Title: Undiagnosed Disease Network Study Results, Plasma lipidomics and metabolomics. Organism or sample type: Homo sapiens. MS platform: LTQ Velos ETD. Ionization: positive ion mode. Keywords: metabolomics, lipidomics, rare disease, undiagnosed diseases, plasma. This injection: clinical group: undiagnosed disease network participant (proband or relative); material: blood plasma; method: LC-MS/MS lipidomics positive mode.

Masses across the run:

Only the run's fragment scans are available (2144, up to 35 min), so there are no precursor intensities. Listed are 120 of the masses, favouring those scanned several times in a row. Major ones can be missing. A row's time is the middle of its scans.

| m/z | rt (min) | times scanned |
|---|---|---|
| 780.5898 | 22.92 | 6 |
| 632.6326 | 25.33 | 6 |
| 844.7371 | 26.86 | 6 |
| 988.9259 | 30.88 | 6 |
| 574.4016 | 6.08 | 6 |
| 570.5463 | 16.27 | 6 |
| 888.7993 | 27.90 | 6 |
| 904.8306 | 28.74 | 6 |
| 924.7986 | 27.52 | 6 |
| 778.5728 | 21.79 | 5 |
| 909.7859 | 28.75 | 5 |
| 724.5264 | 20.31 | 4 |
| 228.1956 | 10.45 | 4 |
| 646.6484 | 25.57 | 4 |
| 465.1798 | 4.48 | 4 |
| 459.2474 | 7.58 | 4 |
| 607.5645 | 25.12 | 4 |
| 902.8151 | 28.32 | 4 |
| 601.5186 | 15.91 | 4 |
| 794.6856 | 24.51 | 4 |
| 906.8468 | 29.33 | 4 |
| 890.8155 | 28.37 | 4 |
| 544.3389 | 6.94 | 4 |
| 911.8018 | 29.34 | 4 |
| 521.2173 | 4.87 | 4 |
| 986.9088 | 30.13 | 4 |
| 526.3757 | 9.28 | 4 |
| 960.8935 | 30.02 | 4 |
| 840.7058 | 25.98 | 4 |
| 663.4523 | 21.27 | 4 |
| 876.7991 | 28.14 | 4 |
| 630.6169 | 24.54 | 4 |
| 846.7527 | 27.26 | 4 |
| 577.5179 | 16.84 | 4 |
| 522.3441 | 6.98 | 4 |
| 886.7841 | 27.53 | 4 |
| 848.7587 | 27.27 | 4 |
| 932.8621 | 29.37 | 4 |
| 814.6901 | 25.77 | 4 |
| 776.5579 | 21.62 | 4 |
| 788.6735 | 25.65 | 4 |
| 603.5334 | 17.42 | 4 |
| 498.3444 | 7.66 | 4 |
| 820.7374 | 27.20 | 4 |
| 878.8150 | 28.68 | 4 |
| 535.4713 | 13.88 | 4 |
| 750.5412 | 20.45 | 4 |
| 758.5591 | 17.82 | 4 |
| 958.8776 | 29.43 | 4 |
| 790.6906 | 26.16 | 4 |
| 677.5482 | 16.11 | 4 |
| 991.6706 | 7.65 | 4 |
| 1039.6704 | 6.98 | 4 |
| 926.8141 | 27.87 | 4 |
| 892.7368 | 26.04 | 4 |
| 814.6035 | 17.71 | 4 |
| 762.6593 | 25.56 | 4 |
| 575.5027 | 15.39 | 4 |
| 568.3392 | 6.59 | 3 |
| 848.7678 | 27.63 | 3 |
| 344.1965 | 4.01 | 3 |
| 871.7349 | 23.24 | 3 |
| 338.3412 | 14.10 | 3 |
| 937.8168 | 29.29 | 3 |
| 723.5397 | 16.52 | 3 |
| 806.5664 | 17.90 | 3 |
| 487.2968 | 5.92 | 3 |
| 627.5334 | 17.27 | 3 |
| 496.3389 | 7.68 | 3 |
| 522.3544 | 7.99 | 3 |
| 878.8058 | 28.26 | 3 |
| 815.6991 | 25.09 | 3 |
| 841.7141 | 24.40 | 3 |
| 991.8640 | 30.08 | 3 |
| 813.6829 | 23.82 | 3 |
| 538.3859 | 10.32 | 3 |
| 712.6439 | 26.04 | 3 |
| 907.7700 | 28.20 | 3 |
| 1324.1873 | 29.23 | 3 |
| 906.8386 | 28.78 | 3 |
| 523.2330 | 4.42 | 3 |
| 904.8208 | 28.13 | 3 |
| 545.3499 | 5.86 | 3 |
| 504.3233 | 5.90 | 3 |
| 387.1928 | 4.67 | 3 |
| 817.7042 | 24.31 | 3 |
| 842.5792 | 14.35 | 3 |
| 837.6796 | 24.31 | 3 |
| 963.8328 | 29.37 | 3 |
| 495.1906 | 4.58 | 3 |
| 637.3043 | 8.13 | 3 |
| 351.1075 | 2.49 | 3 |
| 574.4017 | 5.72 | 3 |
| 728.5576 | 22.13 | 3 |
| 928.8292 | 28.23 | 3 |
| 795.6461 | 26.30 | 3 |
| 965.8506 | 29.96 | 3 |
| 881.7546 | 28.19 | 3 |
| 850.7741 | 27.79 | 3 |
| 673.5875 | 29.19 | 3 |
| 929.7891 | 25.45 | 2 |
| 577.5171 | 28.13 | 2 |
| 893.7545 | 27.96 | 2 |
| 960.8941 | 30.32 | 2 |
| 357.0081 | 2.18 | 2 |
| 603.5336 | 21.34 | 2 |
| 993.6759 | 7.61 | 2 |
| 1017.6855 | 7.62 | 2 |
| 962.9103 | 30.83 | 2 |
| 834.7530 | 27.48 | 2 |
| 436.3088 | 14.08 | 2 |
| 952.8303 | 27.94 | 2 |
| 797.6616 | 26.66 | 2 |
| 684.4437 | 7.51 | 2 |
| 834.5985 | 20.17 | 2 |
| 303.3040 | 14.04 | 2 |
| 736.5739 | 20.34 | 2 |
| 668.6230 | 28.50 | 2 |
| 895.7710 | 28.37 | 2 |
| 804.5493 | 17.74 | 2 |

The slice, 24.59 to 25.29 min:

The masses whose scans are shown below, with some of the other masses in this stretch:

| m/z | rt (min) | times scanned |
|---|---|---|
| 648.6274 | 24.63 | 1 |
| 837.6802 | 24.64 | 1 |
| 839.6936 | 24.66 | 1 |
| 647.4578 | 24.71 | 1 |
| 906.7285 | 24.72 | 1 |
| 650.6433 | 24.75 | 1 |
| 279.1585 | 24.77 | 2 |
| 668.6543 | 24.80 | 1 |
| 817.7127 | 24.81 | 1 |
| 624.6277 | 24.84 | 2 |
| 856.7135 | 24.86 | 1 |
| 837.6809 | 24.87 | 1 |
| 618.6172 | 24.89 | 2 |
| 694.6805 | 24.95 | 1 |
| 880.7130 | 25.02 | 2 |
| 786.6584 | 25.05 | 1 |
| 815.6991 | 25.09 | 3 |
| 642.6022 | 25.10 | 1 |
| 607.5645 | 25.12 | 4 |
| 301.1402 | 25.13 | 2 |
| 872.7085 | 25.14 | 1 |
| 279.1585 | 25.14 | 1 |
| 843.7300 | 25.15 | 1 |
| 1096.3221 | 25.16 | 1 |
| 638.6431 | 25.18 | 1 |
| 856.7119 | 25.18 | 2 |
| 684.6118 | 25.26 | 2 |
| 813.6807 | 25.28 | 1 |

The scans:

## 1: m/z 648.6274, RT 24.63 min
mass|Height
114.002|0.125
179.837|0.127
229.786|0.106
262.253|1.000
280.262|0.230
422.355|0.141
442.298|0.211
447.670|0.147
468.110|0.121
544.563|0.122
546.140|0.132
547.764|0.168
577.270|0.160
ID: Likely the lipid Cer 42:2;O2 (C42H81NO3, [M+H]+).

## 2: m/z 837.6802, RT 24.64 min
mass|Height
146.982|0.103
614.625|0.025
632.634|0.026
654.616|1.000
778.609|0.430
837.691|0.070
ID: Likely the lipid SM 42:1;O2 (C47H95N2O6P, [M+Na]+). Estimated probability 0.83.
Annotated peaks: 146.982 C2H5NaO4P+; 778.609 C44H86NNaO6P+ (C3H9N lost); 837.691 C47H95N2NaO6P+ (precursor)

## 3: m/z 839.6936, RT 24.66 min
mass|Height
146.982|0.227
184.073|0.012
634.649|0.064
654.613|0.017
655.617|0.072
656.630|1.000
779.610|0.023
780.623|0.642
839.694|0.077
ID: Ion formula probably C47H97N2NaO6P+. Estimated probability 0.77. Class: Sphingolipids. A better scan would help confirm this.
Annotated peaks: 146.982 C2H5NaO4P+; 634.649 C42H84NO2+; 656.630 C42H83NNaO2+; 780.623 C44H88NNaO6P+ (C3H9N lost); 839.694 C47H97N2NaO6P+ (precursor)

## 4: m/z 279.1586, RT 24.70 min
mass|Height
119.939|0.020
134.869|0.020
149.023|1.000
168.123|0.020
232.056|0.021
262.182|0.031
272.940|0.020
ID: Likely formula C16H22O4 ([M+H]+, ion C16H23O4+). Estimated probability 0.98. Class: Benzene and substituted derivatives.
Annotated peaks: 149.023 C8H5O3+

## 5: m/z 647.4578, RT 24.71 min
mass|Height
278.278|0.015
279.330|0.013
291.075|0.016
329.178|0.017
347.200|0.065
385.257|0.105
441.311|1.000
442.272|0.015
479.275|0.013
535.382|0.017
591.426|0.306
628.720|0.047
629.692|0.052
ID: Ion formula C42H64O3P+; adduct and structure open. A better scan would help confirm this.

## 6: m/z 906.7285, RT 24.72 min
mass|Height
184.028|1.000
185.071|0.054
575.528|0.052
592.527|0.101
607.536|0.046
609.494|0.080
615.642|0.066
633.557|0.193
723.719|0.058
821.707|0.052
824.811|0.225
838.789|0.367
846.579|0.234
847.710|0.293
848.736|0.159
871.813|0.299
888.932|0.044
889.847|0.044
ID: Ion formula probably C54H101NO7P+. A better scan would help confirm this.

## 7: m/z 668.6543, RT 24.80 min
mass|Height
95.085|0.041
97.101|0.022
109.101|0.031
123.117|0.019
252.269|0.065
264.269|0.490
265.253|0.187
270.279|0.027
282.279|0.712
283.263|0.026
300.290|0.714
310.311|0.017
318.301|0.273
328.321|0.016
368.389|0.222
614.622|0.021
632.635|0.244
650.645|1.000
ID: Likely the lipid Cer 42:0;O3 (C42H85NO4, [M+H]+). Estimated probability 0.74.
Annotated peaks: 95.085 C7H11+; 252.269 C17H34N+; 264.269 C18H34N+; 265.253 C18H33O+; 282.279 C18H36NO+; 300.290 C18H38NO2+; 318.301 C18H40NO3+; 368.389 C24H50NO+; 632.635 C42H82NO2+ (2 H2O lost); 650.645 C42H84NO3+ (H2O lost)

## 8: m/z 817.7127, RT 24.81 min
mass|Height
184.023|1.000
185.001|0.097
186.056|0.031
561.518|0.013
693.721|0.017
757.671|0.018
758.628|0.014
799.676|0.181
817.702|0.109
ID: Ion formula probably C47H98N2O6P+. A better scan would help confirm this.

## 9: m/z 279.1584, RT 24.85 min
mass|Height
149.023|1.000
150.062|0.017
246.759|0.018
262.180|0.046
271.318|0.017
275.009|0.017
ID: Likely formula C16H22O4 ([M+H]+, ion C16H23O4+). Estimated probability 0.85. Class: Benzene and substituted derivatives.
Annotated peaks: 149.023 C8H5O3+
Chance of each structure for C16H22O4 [M+H]+: Dibutyl phthalate, CCCCOC(=O)c1ccccc1C(=O)OCCCC: 29%; Diisobutyl phthalate, CC(C)COC(=O)c1ccccc1C(=O)OCC(C)C: 8%; Octyl hydrogen phthalate, CCCCCCCCOC(=O)c1ccccc1C(=O)O: 6%; not listed: 57%

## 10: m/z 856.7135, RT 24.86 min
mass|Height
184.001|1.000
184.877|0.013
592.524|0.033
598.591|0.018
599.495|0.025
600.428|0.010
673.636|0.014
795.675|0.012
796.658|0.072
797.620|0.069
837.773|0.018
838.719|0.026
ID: Ion formula probably C50H99NO7P+. A better scan would help confirm this. Estimated probability 0.71.
Annotated peaks: 184.001 C3H7NO6P+; 796.658 C47H91NO6P+ (C3H8O lost)

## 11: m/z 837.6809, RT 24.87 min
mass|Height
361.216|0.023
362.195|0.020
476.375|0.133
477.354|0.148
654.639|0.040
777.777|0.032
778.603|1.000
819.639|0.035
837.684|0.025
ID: Ion formula probably C47H95N2NaO6P+.

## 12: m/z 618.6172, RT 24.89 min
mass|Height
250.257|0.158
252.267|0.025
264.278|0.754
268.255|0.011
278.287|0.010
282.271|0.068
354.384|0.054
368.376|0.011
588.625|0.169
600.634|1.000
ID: Ion formula probably C41H80NO2+. A better scan would help confirm this. Much of the strong signal is not assigned to this ion.

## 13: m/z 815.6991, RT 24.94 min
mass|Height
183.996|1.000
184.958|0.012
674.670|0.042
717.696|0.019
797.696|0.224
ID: Ion formula C47H96N2O6P+; adduct and structure open. A better scan would help confirm this.

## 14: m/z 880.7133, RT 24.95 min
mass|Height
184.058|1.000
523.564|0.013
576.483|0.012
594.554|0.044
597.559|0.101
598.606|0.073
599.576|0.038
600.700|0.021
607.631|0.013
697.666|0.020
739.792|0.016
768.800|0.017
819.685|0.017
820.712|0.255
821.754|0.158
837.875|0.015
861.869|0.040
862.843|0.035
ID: Ion formula probably C52H99NO7P+. A better scan would help confirm this.

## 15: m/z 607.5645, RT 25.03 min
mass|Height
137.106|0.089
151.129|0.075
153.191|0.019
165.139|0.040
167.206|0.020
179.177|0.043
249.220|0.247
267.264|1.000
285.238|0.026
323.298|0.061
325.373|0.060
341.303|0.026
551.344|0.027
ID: Ion formula C39H75O4+; adduct and structure open. A better scan would help confirm this.

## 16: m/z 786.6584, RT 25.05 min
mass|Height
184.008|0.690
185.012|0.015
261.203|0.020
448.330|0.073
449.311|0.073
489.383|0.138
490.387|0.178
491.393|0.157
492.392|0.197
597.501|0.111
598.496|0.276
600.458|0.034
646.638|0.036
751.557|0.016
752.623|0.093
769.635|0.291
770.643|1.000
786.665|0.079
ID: Likely formula C49H84O6 ([M+NH4]+, ion C49H88NO6+). A better scan would help confirm this. Estimated probability 0.90.
Annotated peaks: 489.383 C30H51NO4+•; 490.387 C30H52NO4+; 598.496 C39H66O4+•; 769.635 C49H85O6+ (NH3 lost); 770.643 C49H86O6+•; 786.665 C49H88NO6+ (precursor)

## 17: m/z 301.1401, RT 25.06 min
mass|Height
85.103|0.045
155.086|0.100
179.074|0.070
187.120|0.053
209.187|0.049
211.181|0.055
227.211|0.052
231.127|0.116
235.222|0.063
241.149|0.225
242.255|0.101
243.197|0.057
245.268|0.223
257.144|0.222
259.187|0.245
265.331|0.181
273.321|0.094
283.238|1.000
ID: Ion formula probably C16H22NaO4+. A better scan would help confirm this.

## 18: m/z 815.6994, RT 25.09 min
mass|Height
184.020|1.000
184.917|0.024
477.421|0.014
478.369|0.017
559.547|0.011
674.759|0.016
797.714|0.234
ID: Ion formula C47H96N2O6P+; adduct and structure open. A better scan would help confirm this.

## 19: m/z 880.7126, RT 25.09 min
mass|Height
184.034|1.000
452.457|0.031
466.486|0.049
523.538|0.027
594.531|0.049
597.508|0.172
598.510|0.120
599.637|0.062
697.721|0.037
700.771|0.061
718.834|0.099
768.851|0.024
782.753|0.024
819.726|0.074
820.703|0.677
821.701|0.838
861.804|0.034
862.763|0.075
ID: Ion formula probably C52H99NO7P+. A better scan would help confirm this.

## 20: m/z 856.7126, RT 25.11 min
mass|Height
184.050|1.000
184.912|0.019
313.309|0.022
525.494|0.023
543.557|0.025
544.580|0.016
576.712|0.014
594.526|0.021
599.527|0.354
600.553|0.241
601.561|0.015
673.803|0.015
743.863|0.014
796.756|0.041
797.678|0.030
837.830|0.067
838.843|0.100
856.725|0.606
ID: Ion formula probably C50H99NO7P+. A better scan would help confirm this. Estimated probability 0.75.

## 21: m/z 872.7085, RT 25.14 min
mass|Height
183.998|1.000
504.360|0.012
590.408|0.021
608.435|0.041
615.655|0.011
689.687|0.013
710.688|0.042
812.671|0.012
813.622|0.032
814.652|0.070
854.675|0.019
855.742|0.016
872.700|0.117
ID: Ion formula C50H99NO8P+; adduct and structure open. A better scan would help confirm this. Much of the strong signal is not assigned to this ion.

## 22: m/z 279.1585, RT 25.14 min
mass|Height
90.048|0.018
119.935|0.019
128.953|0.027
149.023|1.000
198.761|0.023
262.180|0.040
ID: Likely formula C16H22O4 ([M+H]+, ion C16H23O4+). Estimated probability 0.98. Class: Benzene and substituted derivatives.
Annotated peaks: 149.023 C8H5O3+

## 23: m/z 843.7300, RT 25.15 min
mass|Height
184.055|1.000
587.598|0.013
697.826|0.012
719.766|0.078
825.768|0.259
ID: Ion formula probably C49H100N2O6P+. A better scan would help confirm this. Much of the strong signal is not assigned to this ion.

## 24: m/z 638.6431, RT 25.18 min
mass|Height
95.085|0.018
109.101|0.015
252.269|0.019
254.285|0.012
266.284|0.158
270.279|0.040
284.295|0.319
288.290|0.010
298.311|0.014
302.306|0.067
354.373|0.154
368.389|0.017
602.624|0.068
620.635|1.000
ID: Likely the lipid Cer 41:0;O2 (C41H83NO3, [M+H]+). Estimated probability 0.82.
Annotated peaks: 266.284 C18H36N+; 270.279 C17H36NO+; 284.295 C18H38NO+; 302.306 C18H40NO2+; 354.373 C23H48NO+; 602.624 C41H80NO+ (2 H2O lost); 620.635 C41H82NO2+ (H2O lost)

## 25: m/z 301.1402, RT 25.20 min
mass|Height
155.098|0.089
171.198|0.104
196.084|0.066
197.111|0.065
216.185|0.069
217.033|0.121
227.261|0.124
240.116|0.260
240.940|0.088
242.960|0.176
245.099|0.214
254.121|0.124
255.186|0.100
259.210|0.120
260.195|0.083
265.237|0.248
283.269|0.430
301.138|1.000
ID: Not annotated.

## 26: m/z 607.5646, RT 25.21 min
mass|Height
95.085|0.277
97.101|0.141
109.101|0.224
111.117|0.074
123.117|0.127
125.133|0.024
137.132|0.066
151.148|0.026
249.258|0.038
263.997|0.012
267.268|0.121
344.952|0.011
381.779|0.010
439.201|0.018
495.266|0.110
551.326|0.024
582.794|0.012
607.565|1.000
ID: Ion formula C39H75O4+; adduct and structure open. Estimated probability 1.00. Class: Glycerolipids.
Annotated peaks: 95.085 C7H11+; 97.101 C7H13+; 109.101 C8H13+; 111.117 C8H15+; 123.117 C9H15+; 125.133 C9H17+; 137.132 C10H17+; 151.148 C11H19+; 249.258 C18H33+; 267.268 C18H35O+; 607.565 C39H75O4+ (precursor)

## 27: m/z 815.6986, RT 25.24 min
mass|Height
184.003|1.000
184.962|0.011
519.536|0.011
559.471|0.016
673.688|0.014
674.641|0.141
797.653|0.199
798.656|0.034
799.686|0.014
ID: Ion formula probably C47H96N2O6P+. A better scan would help confirm this.

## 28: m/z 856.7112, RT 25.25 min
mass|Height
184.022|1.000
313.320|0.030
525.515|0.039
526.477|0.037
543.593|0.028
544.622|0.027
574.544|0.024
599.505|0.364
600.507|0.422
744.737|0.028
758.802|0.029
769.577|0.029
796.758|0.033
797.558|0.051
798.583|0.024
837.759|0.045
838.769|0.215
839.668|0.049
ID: Ion formula probably C50H99NO7P+. A better scan would help confirm this.

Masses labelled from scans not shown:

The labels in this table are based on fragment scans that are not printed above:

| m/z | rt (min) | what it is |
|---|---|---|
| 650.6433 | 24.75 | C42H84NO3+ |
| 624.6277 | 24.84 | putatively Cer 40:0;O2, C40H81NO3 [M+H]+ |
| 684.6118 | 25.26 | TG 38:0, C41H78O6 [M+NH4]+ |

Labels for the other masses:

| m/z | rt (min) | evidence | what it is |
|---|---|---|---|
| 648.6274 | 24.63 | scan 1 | likely Cer 42:2;O2, C42H81NO3 [M+H]+ |
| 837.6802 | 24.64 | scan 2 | likely SM 42:1;O2, C47H95N2O6P [M+Na]+ |
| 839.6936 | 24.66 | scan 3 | tentatively C47H97N2NaO6P+ |
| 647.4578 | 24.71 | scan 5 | probably C42H64O3P+ |
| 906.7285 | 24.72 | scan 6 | tentatively C54H101NO7P+ |
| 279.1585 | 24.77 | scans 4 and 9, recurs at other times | probably C16H22O4 [M+H]+ (perhaps background, or a peak's tail) |
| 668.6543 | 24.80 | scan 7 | likely Cer 42:0;O3, C42H85NO4 [M+H]+ |
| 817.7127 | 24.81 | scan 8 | tentatively C47H98N2O6P+ |
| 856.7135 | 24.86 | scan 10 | tentatively C50H99NO7P+ |
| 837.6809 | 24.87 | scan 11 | tentatively C47H95N2NaO6P+ |
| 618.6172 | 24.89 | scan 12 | tentatively C41H80NO2+ (the spectrum may be mixed) |
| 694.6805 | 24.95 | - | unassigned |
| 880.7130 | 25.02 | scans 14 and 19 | tentatively C52H99NO7P+ |
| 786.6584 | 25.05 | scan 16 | probably C49H84O6 [M+NH4]+ |
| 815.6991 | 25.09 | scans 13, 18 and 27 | probably C47H96N2O6P+ |
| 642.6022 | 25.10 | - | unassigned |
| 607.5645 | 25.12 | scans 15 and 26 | probably C39H75O4+ |
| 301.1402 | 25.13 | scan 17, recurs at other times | tentatively C16H22NaO4+ (perhaps background, or a peak's tail) |
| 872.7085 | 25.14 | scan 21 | probably C50H99NO8P+ (the spectrum may be mixed) |
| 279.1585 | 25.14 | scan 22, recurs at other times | probably C16H22O4 [M+H]+ (perhaps background, or a peak's tail) |
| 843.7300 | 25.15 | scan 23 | tentatively C49H100N2O6P+ (the spectrum may be mixed) |
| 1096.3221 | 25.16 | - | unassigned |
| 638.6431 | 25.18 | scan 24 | likely Cer 41:0;O2, C41H83NO3 [M+H]+ |
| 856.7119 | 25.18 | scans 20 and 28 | tentatively C50H99NO7P+ |
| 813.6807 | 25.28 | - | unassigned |